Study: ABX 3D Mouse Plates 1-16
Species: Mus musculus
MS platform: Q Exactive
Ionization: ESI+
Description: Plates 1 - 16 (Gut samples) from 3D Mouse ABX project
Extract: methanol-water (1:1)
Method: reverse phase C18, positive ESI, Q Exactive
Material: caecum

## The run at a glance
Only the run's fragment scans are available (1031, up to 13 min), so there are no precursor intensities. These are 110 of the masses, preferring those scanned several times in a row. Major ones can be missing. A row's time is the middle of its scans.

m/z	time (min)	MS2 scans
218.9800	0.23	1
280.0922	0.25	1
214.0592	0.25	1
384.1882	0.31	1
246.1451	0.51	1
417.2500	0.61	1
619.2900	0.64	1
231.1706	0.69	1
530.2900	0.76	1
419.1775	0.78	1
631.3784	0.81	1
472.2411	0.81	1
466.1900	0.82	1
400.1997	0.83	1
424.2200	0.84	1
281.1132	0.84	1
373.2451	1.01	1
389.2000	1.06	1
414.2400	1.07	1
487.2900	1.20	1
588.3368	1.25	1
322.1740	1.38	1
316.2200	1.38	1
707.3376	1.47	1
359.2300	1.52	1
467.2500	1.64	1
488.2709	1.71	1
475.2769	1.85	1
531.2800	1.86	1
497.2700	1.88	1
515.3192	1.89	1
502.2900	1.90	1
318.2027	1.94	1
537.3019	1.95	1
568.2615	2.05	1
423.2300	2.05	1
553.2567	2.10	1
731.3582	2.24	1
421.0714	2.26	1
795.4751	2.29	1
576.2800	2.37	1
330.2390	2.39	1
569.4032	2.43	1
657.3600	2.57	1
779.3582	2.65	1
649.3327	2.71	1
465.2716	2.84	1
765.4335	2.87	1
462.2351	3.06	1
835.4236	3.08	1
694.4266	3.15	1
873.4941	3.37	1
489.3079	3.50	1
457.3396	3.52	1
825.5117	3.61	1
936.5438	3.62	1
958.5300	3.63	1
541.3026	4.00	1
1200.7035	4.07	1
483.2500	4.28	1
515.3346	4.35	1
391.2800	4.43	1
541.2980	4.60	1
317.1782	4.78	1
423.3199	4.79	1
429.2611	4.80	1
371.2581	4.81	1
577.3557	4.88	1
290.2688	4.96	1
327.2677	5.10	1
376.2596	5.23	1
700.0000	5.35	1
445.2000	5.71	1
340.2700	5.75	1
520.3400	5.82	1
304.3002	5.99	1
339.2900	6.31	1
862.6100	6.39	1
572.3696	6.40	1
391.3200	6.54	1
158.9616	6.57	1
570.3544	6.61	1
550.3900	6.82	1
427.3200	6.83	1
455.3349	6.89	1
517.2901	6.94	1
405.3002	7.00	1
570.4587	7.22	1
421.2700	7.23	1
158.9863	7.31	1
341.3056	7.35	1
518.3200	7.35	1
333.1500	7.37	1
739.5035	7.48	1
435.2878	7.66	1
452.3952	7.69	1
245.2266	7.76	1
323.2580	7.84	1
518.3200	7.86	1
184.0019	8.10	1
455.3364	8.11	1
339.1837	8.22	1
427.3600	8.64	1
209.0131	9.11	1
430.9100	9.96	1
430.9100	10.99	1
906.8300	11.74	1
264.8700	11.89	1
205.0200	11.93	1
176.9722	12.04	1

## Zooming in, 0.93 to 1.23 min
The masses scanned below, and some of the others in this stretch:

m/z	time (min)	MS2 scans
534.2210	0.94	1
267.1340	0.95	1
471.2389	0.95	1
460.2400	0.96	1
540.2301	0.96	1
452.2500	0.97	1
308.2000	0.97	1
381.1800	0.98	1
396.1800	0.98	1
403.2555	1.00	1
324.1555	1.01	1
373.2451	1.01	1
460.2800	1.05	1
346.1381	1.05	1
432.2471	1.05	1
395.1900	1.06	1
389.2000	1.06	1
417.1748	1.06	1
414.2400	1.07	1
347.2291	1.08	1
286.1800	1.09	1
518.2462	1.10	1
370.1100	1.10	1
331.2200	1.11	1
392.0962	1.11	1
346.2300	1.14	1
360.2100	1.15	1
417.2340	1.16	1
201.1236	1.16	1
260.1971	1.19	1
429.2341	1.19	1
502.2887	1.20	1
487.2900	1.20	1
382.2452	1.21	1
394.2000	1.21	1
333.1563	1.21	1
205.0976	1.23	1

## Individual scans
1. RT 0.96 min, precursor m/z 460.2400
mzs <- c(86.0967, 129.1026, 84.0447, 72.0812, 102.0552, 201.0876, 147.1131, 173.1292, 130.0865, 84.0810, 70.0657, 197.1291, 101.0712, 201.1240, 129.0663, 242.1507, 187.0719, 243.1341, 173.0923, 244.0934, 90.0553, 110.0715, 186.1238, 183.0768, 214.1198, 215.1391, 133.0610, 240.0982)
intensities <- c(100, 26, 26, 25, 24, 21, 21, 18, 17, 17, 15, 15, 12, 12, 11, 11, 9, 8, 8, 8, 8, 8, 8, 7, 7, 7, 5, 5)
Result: C19H34N5O8+; most likely C19H33N5O8 as [M+H]+. No structure assigned. (p = 0.90).
Peak formulas, by exact mass:
244.0934 C9H14N3O5+
243.1341 C11H19N2O4+
242.1507 C11H20N3O3+
240.0982 C10H14N3O4+
215.1391 C10H19N2O3+
214.1198 C9H16N3O3+
201.1240 C9H17N2O3+
201.0876 C8H13N2O4+
197.1291 C10H17N2O2+
187.0719 C7H11N2O4+
186.1238 C8H16N3O2+
183.0768 C8H11N2O3+
173.1292 C8H17N2O2+
173.0923 C7H13N2O3+
147.1131 C6H15N2O2+
133.0610 C4H9N2O3+
130.0865 C6H12NO2+
129.1026 C6H13N2O+
129.0663 C5H9N2O2+
110.0715 C5H8N3+
102.0552 C4H8NO2+
101.0712 C4H9N2O+
90.0553 C3H8NO2+
86.0967 C5H12N+
84.0810 C5H10N+
84.0447 C4H6NO+
72.0812 C4H10N+
70.0657 C4H8N+

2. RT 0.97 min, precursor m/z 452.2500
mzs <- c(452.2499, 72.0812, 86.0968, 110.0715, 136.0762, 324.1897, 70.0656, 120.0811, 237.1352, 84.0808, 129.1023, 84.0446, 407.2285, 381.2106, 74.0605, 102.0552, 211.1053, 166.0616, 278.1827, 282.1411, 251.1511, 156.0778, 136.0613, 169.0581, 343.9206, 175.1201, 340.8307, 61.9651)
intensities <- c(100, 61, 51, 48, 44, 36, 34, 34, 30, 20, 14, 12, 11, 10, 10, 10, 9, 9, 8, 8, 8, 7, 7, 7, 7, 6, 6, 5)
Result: C19H35N5NaO6+; most likely C19H35N5O6 as [M+Na]+. No structure assigned. (p = 0.73).
Peak formulas, by exact mass:
452.2499 precursor
407.2285 C18H32N4NaO5+
381.2106 C16H30N4NaO5+
282.1411 C8H20N5O6+
278.1827 C10H24N5O4+
251.1511 C12H19N4O2+
237.1352 C11H17N4O2+
211.1053 C8H16N2NaO3+
166.0616 C7H8N3O2+
136.0762 C8H10NO+
129.1023 C6H13N2O+
120.0811 C8H10N+
110.0715 C5H8N3+
102.0552 C4H8NO2+
86.0968 C5H12N+
84.0808 C5H10N+
84.0446 C4H6NO+
74.0605 C3H8NO+
72.0812 C4H10N+
70.0656 C4H8N+

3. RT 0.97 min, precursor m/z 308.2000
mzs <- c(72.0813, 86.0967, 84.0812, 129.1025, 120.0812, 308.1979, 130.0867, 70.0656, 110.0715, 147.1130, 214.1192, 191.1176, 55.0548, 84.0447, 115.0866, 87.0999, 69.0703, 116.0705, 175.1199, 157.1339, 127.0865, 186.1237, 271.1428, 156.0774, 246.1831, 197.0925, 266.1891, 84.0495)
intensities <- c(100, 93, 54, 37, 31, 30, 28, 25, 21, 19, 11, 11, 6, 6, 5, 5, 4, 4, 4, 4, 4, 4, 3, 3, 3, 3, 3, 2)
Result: Best ion formula, uncertain: C16H26N3O3+. (p = 0.78).
Peak formulas, by exact mass:
308.1979 precursor
214.1192 C9H16N3O3+
191.1176 C11H15N2O+
147.1130 C6H15N2O2+
130.0867 C6H12NO2+
129.1025 C6H13N2O+
120.0812 C8H10N+
116.0705 C5H10NO2+
115.0866 C5H11N2O+
110.0715 C5H8N3+
86.0967 C5H12N+
84.0812 C5H10N+
84.0447 C4H6NO+
72.0813 C4H10N+
70.0656 C4H8N+
69.0703 C5H9+
55.0548 C4H7+

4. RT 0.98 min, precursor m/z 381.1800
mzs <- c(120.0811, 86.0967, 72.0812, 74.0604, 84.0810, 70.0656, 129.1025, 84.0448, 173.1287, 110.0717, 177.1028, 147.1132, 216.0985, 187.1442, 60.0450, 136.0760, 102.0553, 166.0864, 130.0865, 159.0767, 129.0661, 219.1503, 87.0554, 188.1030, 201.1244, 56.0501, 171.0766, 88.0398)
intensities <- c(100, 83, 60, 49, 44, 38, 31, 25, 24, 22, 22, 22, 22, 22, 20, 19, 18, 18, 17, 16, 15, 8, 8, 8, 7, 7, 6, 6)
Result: Small ions: 171.0766 C7H11N2O3+, 159.0767 C6H11N2O3+, 147.1132 C6H15N2O2+, 136.0760 C8H10NO+, 130.0865 C6H12NO2+, 129.1025 C6H13N2O+, 129.0661 C5H9N2O2+, 120.0811 C8H10N+, 110.0717 C5H8N3+, 102.0553 C4H8NO2+, 88.0398 C3H6NO2+, 87.0554 C3H7N2O+, 86.0967 C5H12N+, 84.0810 C5H10N+, 84.0448 C4H6NO+, 74.0604 C3H8NO+, 72.0812 C4H10N+, 70.0656 C4H8N+, 60.0450 C2H6NO+, 56.0501 C3H6N+. Possible markers: 136.0760 (tyrosine immonium), 120.0811 (phenylalanine immonium), 110.0717 (histidine immonium). Ranked ion formulas (unconfirmed): C14H29N4O6S+, score 0.35; C22H25N2O4+, score 0.20.

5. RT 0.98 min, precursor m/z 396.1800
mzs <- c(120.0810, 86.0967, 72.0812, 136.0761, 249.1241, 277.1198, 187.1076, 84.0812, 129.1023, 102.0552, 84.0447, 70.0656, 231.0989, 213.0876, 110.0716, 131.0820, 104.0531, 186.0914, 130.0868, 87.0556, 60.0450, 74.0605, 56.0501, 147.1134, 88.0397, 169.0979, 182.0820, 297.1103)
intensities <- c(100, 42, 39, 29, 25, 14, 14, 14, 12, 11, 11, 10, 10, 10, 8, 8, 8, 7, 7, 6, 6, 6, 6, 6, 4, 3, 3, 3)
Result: Best ion formula, uncertain: C15H30N3O7S+. This ion alone may not settle the call. (p = 0.59).
Peak formulas, by exact mass:
277.1198 C14H17N2O4+
249.1241 C13H17N2O3+
231.0989 C9H15N2O5+
213.0876 C9H13N2O4+
187.1076 C8H15N2O3+
186.0914 C12H12NO+
147.1134 C6H15N2O2+
136.0761 C8H10NO+
131.0820 C5H11N2O2+
130.0868 C6H12NO2+
129.1023 C6H13N2O+
120.0810 C8H10N+
110.0716 C5H8N3+
104.0531 C4H10NS+
102.0552 C4H8NO2+
87.0556 C3H7N2O+
86.0967 C5H12N+
84.0812 C5H10N+
84.0447 C4H6NO+
74.0605 C3H8NO+
72.0812 C4H10N+
70.0656 C4H8N+
60.0450 C2H6NO+
56.0501 C3H6N+

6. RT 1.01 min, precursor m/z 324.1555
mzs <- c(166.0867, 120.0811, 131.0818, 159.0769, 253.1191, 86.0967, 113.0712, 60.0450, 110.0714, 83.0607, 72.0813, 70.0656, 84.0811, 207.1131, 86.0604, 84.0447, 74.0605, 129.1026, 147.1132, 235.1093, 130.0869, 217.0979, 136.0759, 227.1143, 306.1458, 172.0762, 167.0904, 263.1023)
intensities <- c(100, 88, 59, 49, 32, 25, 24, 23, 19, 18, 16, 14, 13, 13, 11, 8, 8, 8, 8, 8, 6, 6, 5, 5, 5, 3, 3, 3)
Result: [M+H]+ of C15H21N3O5; probably Ala-Ser-Phe, CC(N)C(=O)NC(CO)C(=O)NC(Cc1ccccc1)C(=O)O or a near isomer. (p = 0.77). Likely class: Polypeptides.
Peak formulas, by exact mass:
306.1458 C15H20N3O4+
253.1191 C12H17N2O4+
235.1093 C12H15N2O3+
217.0979 C12H13N2O2+
207.1131 C11H15N2O2+
166.0867 C9H12NO2+
159.0769 C6H11N2O3+
147.1132 C6H15N2O2+
136.0759 C8H10NO+
131.0818 C5H11N2O2+
130.0869 C6H12NO2+
129.1026 C6H13N2O+
120.0811 C8H10N+
113.0712 C5H9N2O+
110.0714 C5H8N3+
86.0967 C5H12N+
86.0604 C4H8NO+
84.0811 C5H10N+
84.0447 C4H6NO+
83.0607 C4H7N2+
74.0605 C3H8NO+
72.0813 C4H10N+
70.0656 C4H8N+
60.0450 C2H6NO+

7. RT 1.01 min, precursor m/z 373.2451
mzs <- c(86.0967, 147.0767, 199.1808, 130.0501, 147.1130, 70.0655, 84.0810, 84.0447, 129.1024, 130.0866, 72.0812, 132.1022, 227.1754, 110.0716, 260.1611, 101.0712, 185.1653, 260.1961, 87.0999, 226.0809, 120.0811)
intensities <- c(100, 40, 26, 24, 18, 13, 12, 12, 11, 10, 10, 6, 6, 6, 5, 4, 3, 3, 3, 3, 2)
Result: Tentatively Ile-Ile-Gln, CCC(C)C(N)C(=O)NC(C(=O)NC(CCC(N)=O)C(=O)O)C(C)CC or a related isomer (C17H32N4O5, [M+H]+). (p = 0.52). Likely class: Polypeptides.
Ranked candidates for C17H32N4O5 [M+H]+:
0.17 Ile-Ile-Gln, CCC(C)C(N)C(=O)NC(C(=O)NC(CCC(N)=O)C(=O)O)C(C)CC
0.05 Ile-Leu-Gln, CCC(C)C(N)C(=O)NC(CC(C)C)C(=O)NC(CCC(N)=O)C(=O)O
0.04 Leu-Ile-Gln, CCC(C)C(NC(=O)C(N)CC(C)C)C(=O)NC(CCC(N)=O)C(=O)O
0.04 Leu-Leu-Gln, CC(C)CC(N)C(=O)NC(CC(C)C)C(=O)NC(CCC(N)=O)C(=O)O
0.70 something else
Peak formulas, by exact mass:
260.1611 C11H22N3O4+
227.1754 C12H23N2O2+
199.1808 C11H23N2O+
147.1130 C6H15N2O2+
147.0767 C5H11N2O3+
132.1022 C6H14NO2+
130.0866 C6H12NO2+
130.0501 C5H8NO3+
129.1024 C6H13N2O+
110.0716 C5H8N3+
86.0967 C5H12N+
84.0810 C5H10N+
84.0447 C4H6NO+
72.0812 C4H10N+
70.0655 C4H8N+

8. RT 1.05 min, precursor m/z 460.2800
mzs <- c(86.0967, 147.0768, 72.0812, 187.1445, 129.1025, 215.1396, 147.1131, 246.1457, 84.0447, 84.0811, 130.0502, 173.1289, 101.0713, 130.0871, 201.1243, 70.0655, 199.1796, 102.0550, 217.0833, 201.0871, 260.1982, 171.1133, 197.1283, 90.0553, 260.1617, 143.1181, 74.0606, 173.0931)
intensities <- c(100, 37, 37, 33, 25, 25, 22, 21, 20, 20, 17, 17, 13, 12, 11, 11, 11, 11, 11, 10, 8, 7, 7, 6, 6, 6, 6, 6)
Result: Small ions: 173.1289 C8H17N2O2+, 171.1133 C8H15N2O2+, 147.1131 C6H15N2O2+, 147.0768 C5H11N2O3+, 143.1181 C7H15N2O+, 130.0871 C6H12NO2+, 130.0502 C5H8NO3+, 129.1025 C6H13N2O+, 102.0550 C4H8NO2+, 101.0713 C4H9N2O+, 90.0553 C3H8NO2+, 86.0967 C5H12N+, 84.0811 C5H10N+, 84.0447 C4H6NO+, 74.0606 C3H8NO+, 72.0812 C4H10N+, 70.0655 C4H8N+. Possible markers: 86.0967 (leucine or isoleucine immonium), 84.0811 (lysine or pipecolate immonium), 84.0447 (glutamate or glutamine fragment). Ranked ion formulas (unconfirmed): C25H38N3O5+, score 0.11.

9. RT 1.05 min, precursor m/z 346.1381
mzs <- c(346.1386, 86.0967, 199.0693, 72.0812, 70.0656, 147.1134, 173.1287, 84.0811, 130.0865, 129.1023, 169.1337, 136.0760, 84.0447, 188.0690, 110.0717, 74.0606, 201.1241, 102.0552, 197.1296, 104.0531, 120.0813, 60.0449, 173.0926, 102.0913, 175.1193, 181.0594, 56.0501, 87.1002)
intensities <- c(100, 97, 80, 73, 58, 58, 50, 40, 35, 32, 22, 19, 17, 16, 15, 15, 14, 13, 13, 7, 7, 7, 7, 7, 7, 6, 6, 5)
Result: Elutes with scan 6, and together they fit one molecule, C15H21N3O5, as [M+H]+ there and [M+Na]+ here. The ion is then C15H21N3NaO5+.
Ranked candidates for C15H21N3O5 [M+Na]+:
0.11 Ser-Ala-Phe, CC(NC(=O)C(N)CO)C(=O)NC(Cc1ccccc1)C(=O)O
0.04 Ala-Ser-Phe, CC(N)C(=O)NC(CO)C(=O)NC(Cc1ccccc1)C(=O)O
0.85 something else
Peak formulas, by exact mass:
346.1386 precursor
201.1241 C9H17N2O3+
199.0693 C6H12N2NaO4+
188.0690 C9H11NNaO2+
181.0594 C6H10N2NaO3+
173.1287 C8H17N2O2+
173.0926 C7H13N2O3+
169.1337 C9H17N2O+
147.1134 C6H15N2O2+
136.0760 C8H10NO+
130.0865 C6H12NO2+
129.1023 C6H13N2O+
120.0813 C8H10N+
110.0717 C5H8N3+
102.0913 C5H12NO+
102.0552 C4H8NO2+
86.0967 C5H12N+
84.0811 C5H10N+
84.0447 C4H6NO+
74.0606 C3H8NO+
72.0812 C4H10N+
70.0656 C4H8N+
60.0449 C2H6NO+
56.0501 C3H6N+

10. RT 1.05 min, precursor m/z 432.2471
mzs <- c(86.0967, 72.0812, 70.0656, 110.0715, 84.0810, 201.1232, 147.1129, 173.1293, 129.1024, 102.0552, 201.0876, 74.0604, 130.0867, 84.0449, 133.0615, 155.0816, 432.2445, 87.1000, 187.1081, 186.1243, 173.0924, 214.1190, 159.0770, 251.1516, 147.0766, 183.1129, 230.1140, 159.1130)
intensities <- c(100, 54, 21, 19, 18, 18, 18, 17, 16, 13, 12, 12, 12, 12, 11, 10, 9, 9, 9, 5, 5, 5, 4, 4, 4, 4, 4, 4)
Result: Small ions: 173.0924 C7H13N2O3+, 147.1129 C6H15N2O2+, 130.0867 C6H12NO2+, 129.1024 C6H13N2O+, 110.0715 C5H8N3+, 102.0552 C4H8NO2+, 86.0967 C5H12N+, 84.0810 C5H10N+, 84.0449 C4H6NO+, 74.0604 C3H8NO+, 72.0812 C4H10N+, 70.0656 C4H8N+. Possible markers: 110.0715 (histidine immonium), 86.0967 (leucine or isoleucine immonium), 84.0810 (lysine or pipecolate immonium). Ranked ion formulas (unconfirmed): C21H35N3NaO5+, score 0.08.

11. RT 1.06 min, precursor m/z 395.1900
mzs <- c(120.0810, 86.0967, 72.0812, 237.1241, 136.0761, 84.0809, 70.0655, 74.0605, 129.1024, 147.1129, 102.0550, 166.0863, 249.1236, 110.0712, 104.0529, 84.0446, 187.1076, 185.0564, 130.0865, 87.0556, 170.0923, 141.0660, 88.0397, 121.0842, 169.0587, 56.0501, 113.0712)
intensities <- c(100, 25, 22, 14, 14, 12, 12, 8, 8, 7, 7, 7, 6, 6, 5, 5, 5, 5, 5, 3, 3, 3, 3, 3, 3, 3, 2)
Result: Small ions: 147.1129 C6H15N2O2+, 136.0761 C8H10NO+, 129.1024 C6H13N2O+, 120.0810 C8H10N+, 110.0712 C5H8N3+, 102.0550 C4H8NO2+, 86.0967 C5H12N+, 84.0809 C5H10N+, 84.0446 C4H6NO+, 74.0605 C3H8NO+, 72.0812 C4H10N+, 70.0655 C4H8N+. Possible markers: 120.0810 (phenylalanine immonium), 86.0967 (leucine or isoleucine immonium).

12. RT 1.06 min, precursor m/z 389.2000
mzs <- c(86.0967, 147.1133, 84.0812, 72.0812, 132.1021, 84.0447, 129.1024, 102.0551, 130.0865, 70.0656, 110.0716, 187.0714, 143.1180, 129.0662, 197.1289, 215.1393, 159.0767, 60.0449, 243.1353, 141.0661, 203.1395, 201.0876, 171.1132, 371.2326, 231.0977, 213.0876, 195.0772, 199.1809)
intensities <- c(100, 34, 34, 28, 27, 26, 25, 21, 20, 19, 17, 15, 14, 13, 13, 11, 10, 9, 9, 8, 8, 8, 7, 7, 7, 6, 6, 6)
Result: Small ions: 171.1132 C8H15N2O2+, 159.0767 C6H11N2O3+, 147.1133 C6H15N2O2+, 143.1180 C7H15N2O+, 141.0661 C6H9N2O2+, 132.1021 C6H14NO2+, 130.0865 C6H12NO2+, 129.1024 C6H13N2O+, 129.0662 C5H9N2O2+, 110.0716 C5H8N3+, 102.0551 C4H8NO2+, 86.0967 C5H12N+, 84.0812 C5H10N+, 84.0447 C4H6NO+, 72.0812 C4H10N+, 70.0656 C4H8N+, 60.0449 C2H6NO+. Possible markers: 110.0716 (histidine immonium), 86.0967 (leucine or isoleucine immonium), 84.0812 (lysine or pipecolate immonium).

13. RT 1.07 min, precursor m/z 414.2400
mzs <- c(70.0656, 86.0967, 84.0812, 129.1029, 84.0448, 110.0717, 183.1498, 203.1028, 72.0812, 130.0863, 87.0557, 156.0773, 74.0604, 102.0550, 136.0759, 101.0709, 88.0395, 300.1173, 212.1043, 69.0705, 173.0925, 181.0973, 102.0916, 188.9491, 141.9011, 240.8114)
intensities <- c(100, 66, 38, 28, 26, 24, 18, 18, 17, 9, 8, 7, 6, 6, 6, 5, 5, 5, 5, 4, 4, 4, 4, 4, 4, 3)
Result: Small ions: 156.0773 C6H10N3O2+, 136.0759 C8H10NO+, 130.0863 C6H12NO2+, 129.1029 C6H13N2O+, 110.0717 C5H8N3+, 102.0550 C4H8NO2+, 101.0709 C4H9N2O+, 87.0557 C3H7N2O+, 86.0967 C5H12N+, 84.0812 C5H10N+, 84.0448 C4H6NO+, 74.0604 C3H8NO+, 72.0812 C4H10N+, 70.0656 C4H8N+. Possible markers: 110.0717 (histidine immonium), 86.0967 (leucine or isoleucine immonium), 84.0812 (lysine or pipecolate immonium). Ranked ion formulas (unconfirmed): C23H32N3O4+, score 0.17.

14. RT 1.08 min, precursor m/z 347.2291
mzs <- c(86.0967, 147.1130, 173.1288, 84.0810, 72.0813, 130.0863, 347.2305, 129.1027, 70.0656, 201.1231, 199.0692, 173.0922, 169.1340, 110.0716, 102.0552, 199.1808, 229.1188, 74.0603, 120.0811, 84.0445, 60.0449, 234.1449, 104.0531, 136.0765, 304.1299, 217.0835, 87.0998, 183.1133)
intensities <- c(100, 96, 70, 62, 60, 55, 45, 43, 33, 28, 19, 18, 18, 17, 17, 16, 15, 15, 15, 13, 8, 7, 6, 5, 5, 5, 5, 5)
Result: C15H31N4O5+; most likely C15H30N4O5 as [M+H]+. No structure assigned. (p = 0.94). Likely class: Polypeptides.
Ranked candidates for C15H30N4O5 [M+H]+:
0.13 isoleucylseryllysine, CCC(C)C(N)C(=O)NC(CO)C(=O)NC(CCCCN)C(=O)O
0.09 Leu-Ser-Lys, CC(C)CC(N)C(=O)NC(CO)C(=O)NC(CCCCN)C(=O)O
0.06 serylisoleucyllysine, CCC(C)C(NC(=O)C(N)CO)C(=O)NC(CCCCN)C(=O)O
0.05 serylleucyllysine, CC(C)CC(NC(=O)C(N)CO)C(=O)NC(CCCCN)C(=O)O
0.67 something else
Peak formulas, by exact mass:
347.2305 precursor
234.1449 C9H20N3O4+
229.1188 C10H17N2O4+
201.1231 C9H17N2O3+
199.1808 C11H23N2O+
183.1133 C9H15N2O2+
173.1288 C8H17N2O2+
173.0922 C7H13N2O3+
169.1340 C9H17N2O+
147.1130 C6H15N2O2+
136.0765 C8H10NO+
130.0863 C6H12NO2+
129.1027 C6H13N2O+
120.0811 C8H10N+
110.0716 C5H8N3+
102.0552 C4H8NO2+
86.0967 C5H12N+
84.0810 C5H10N+
84.0445 C4H6NO+
74.0603 C3H8NO+
72.0813 C4H10N+
70.0656 C4H8N+
60.0449 C2H6NO+

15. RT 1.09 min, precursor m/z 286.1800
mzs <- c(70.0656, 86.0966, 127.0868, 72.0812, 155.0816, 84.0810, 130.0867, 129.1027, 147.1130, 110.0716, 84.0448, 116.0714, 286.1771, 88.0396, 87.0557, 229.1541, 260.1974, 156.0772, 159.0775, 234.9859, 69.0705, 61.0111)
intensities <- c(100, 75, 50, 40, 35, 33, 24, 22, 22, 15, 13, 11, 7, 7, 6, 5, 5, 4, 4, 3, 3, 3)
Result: Small ions: 130.0867 C6H12NO2+, 116.0714 C5H10NO2+, 110.0716 C5H8N3+, 88.0396 C3H6NO2+, 86.0966 C5H12N+, 84.0810 C5H10N+, 84.0448 C4H6NO+, 72.0812 C4H10N+, 70.0656 C4H8N+. Possible markers: 86.0966 (leucine or isoleucine immonium), 84.0810 (lysine or pipecolate immonium), 70.0656 (proline immonium).

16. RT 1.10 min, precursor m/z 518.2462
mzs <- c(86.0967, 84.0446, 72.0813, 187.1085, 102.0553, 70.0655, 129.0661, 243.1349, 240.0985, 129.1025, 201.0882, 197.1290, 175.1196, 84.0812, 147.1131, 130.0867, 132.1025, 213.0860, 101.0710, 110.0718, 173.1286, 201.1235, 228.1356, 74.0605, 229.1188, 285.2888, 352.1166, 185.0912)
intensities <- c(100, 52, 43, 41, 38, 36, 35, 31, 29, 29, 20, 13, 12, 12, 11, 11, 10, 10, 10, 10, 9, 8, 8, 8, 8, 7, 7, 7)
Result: C21H36N5O10+; most likely C21H35N5O10 as [M+H]+. No structure assigned. (p = 0.72).
Peak formulas, by exact mass:
243.1349 C11H19N2O4+
240.0985 C10H14N3O4+
229.1188 C10H17N2O4+
228.1356 C10H18N3O3+
201.1235 C9H17N2O3+
201.0882 C8H13N2O4+
197.1290 C10H17N2O2+
187.1085 C8H15N2O3+
175.1196 C6H15N4O2+
173.1286 C8H17N2O2+
147.1131 C6H15N2O2+
132.1025 C6H14NO2+
130.0867 C6H12NO2+
129.1025 C6H13N2O+
129.0661 C5H9N2O2+
110.0718 C5H8N3+
102.0553 C4H8NO2+
101.0710 C4H9N2O+
86.0967 C5H12N+
84.0812 C5H10N+
84.0446 C4H6NO+
74.0605 C3H8NO+
72.0813 C4H10N+
70.0655 C4H8N+

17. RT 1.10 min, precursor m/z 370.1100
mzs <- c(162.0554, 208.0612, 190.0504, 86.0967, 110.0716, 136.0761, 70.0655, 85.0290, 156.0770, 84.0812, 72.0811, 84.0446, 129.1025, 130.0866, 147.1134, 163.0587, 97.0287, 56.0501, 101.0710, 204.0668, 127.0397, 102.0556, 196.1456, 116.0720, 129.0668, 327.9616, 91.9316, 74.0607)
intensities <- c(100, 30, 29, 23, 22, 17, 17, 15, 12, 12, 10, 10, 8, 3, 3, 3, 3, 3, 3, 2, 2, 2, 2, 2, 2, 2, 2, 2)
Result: Small ions: 156.0770 C6H10N3O2+, 136.0761 C8H10NO+, 129.1025 C6H13N2O+, 110.0716 C5H8N3+, 86.0967 C5H12N+, 85.0290 C4H5O2+, 84.0812 C5H10N+, 84.0446 C4H6NO+, 72.0811 C4H10N+, 70.0655 C4H8N+. Possible markers: 136.0761 (tyrosine immonium), 110.0716 (histidine immonium), 86.0967 (leucine or isoleucine immonium).

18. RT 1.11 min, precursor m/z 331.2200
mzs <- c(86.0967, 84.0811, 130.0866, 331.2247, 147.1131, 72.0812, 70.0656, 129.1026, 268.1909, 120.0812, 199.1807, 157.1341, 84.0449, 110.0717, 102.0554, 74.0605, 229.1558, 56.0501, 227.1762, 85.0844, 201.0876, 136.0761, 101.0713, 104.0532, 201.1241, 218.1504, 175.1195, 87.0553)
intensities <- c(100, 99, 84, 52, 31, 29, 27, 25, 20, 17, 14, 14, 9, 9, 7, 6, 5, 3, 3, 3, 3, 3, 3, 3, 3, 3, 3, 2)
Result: Small ions: 147.1131 C6H15N2O2+, 130.0866 C6H12NO2+, 129.1026 C6H13N2O+, 120.0812 C8H10N+, 110.0717 C5H8N3+, 102.0554 C4H8NO2+, 86.0967 C5H12N+, 84.0811 C5H10N+, 84.0449 C4H6NO+, 74.0605 C3H8NO+, 72.0812 C4H10N+, 70.0656 C4H8N+. Possible markers: 120.0812 (phenylalanine immonium), 86.0967 (leucine or isoleucine immonium), 84.0811 (lysine or pipecolate immonium).

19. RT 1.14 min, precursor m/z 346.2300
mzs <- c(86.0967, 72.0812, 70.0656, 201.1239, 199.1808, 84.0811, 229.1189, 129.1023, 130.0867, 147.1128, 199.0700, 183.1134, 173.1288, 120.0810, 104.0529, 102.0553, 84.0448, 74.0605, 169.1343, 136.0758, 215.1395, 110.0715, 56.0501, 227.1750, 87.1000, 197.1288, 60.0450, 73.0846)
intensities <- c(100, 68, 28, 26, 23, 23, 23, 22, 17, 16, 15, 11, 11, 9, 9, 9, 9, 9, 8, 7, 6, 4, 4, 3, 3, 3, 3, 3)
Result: Small ions: 147.1128 C6H15N2O2+, 136.0758 C8H10NO+, 130.0867 C6H12NO2+, 129.1023 C6H13N2O+, 120.0810 C8H10N+, 102.0553 C4H8NO2+, 86.0967 C5H12N+, 84.0811 C5H10N+, 84.0448 C4H6NO+, 74.0605 C3H8NO+, 72.0812 C4H10N+, 70.0656 C4H8N+. Possible markers: 86.0967 (leucine or isoleucine immonium), 84.0811 (lysine or pipecolate immonium), 70.0656 (proline immonium).

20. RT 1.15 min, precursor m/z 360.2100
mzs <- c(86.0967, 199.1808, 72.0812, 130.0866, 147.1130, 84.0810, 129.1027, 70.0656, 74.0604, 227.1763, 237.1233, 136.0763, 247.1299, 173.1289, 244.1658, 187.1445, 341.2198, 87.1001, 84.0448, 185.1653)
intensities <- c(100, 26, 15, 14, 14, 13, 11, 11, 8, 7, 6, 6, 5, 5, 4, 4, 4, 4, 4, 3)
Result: Small ions: 147.1130 C6H15N2O2+, 136.0763 C8H10NO+, 130.0866 C6H12NO2+, 129.1027 C6H13N2O+, 86.0967 C5H12N+, 84.0810 C5H10N+, 74.0604 C3H8NO+, 72.0812 C4H10N+, 70.0656 C4H8N+. Possible markers: 86.0967 (leucine or isoleucine immonium).

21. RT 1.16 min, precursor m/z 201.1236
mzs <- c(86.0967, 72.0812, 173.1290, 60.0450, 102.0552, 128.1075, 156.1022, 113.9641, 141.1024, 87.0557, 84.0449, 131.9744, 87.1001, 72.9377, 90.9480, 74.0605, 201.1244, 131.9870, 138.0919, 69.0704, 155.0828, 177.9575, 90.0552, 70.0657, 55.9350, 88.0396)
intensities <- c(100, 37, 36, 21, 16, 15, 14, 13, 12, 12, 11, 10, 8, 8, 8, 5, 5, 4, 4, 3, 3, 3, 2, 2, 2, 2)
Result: C9H17N2O3+; most likely C9H16N2O3 as [M+H]+. No structure assigned. (p = 0.85). Likely class: Carboxylic acids and derivatives.
Ranked candidates for C9H16N2O3 [M+H]+:
0.29 Cyclo-(Ile-Ser), CCC(C)C1NC(=O)C(CO)NC1=O
0.19 CC(C)CC1N=C(O)C(CO)N=C1O
0.52 something else
Peak formulas, by exact mass:
201.1244 precursor
173.1290 C8H17N2O2+
156.1022 C8H14NO2+
141.1024 C7H13N2O+
128.1075 C7H14NO+
102.0552 C4H8NO2+
87.0557 C3H7N2O+
86.0967 C5H12N+
84.0449 C4H6NO+
74.0605 C3H8NO+
72.0812 C4H10N+
60.0450 C2H6NO+

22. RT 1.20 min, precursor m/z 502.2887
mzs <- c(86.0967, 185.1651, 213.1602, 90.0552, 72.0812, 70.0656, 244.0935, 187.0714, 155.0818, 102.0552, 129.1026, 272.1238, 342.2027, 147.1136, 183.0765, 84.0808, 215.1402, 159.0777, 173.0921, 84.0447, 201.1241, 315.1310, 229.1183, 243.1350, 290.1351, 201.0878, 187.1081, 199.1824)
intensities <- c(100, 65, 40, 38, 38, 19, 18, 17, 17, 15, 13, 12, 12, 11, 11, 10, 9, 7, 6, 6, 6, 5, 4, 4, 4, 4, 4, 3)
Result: Small ions: 173.0921 C7H13N2O3+, 155.0818 C7H11N2O2+, 147.1136 C6H15N2O2+, 129.1026 C6H13N2O+, 102.0552 C4H8NO2+, 90.0552 C3H8NO2+, 86.0967 C5H12N+, 84.0808 C5H10N+, 84.0447 C4H6NO+, 72.0812 C4H10N+, 70.0656 C4H8N+. Possible markers: 86.0967 (leucine or isoleucine immonium), 70.0656 (proline immonium). Ranked ion formulas (unconfirmed): C25H41N3NaO6+, score 0.12.

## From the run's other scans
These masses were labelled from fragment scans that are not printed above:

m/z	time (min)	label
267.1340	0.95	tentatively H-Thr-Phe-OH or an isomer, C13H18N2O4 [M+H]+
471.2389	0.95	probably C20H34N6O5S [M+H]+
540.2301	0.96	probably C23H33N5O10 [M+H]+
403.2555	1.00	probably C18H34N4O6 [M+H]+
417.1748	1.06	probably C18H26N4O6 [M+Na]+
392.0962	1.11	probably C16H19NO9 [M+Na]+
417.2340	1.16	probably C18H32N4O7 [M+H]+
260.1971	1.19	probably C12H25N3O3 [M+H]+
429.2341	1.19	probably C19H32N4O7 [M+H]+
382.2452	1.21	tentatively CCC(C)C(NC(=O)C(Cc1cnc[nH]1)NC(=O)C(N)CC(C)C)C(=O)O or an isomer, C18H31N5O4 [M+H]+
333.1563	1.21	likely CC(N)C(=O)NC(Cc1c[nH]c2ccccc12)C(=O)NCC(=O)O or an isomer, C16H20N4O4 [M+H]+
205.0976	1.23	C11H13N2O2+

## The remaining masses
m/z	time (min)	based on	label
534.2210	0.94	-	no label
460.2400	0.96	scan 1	probably C19H33N5O8 [M+H]+
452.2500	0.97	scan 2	probably C19H35N5O6 [M+Na]+
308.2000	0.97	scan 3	tentatively C16H26N3O3+
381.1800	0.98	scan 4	no label
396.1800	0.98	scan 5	tentatively C15H30N3O7S+
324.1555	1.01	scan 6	likely Ala-Ser-Phe or an isomer, C15H21N3O5 [M+H]+
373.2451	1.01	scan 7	tentatively Ile-Ile-Gln or an isomer, C17H32N4O5 [M+H]+
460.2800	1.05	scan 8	no label
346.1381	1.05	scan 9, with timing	probably [M+Na]+ of the molecule that gives 324.1555 (likely Ala-Ser-Phe or an isomer)
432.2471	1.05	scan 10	no label
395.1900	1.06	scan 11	no label
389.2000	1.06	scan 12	no label
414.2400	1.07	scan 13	no label
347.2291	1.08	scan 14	probably C15H30N4O5 [M+H]+
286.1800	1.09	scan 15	no label
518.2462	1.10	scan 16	probably C21H35N5O10 [M+H]+
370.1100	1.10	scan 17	no label
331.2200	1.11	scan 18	no label
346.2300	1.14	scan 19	no label
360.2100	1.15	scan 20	no label
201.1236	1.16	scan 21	probably C9H16N2O3 [M+H]+
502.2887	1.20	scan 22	no label
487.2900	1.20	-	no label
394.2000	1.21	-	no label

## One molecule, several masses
- At 1.01 min, 2 masses probably come from one molecule, likely Ala-Ser-Phe or an isomer (C15H21N3O5): 324.1555 [M+H]+ and 346.1381 [M+Na]+.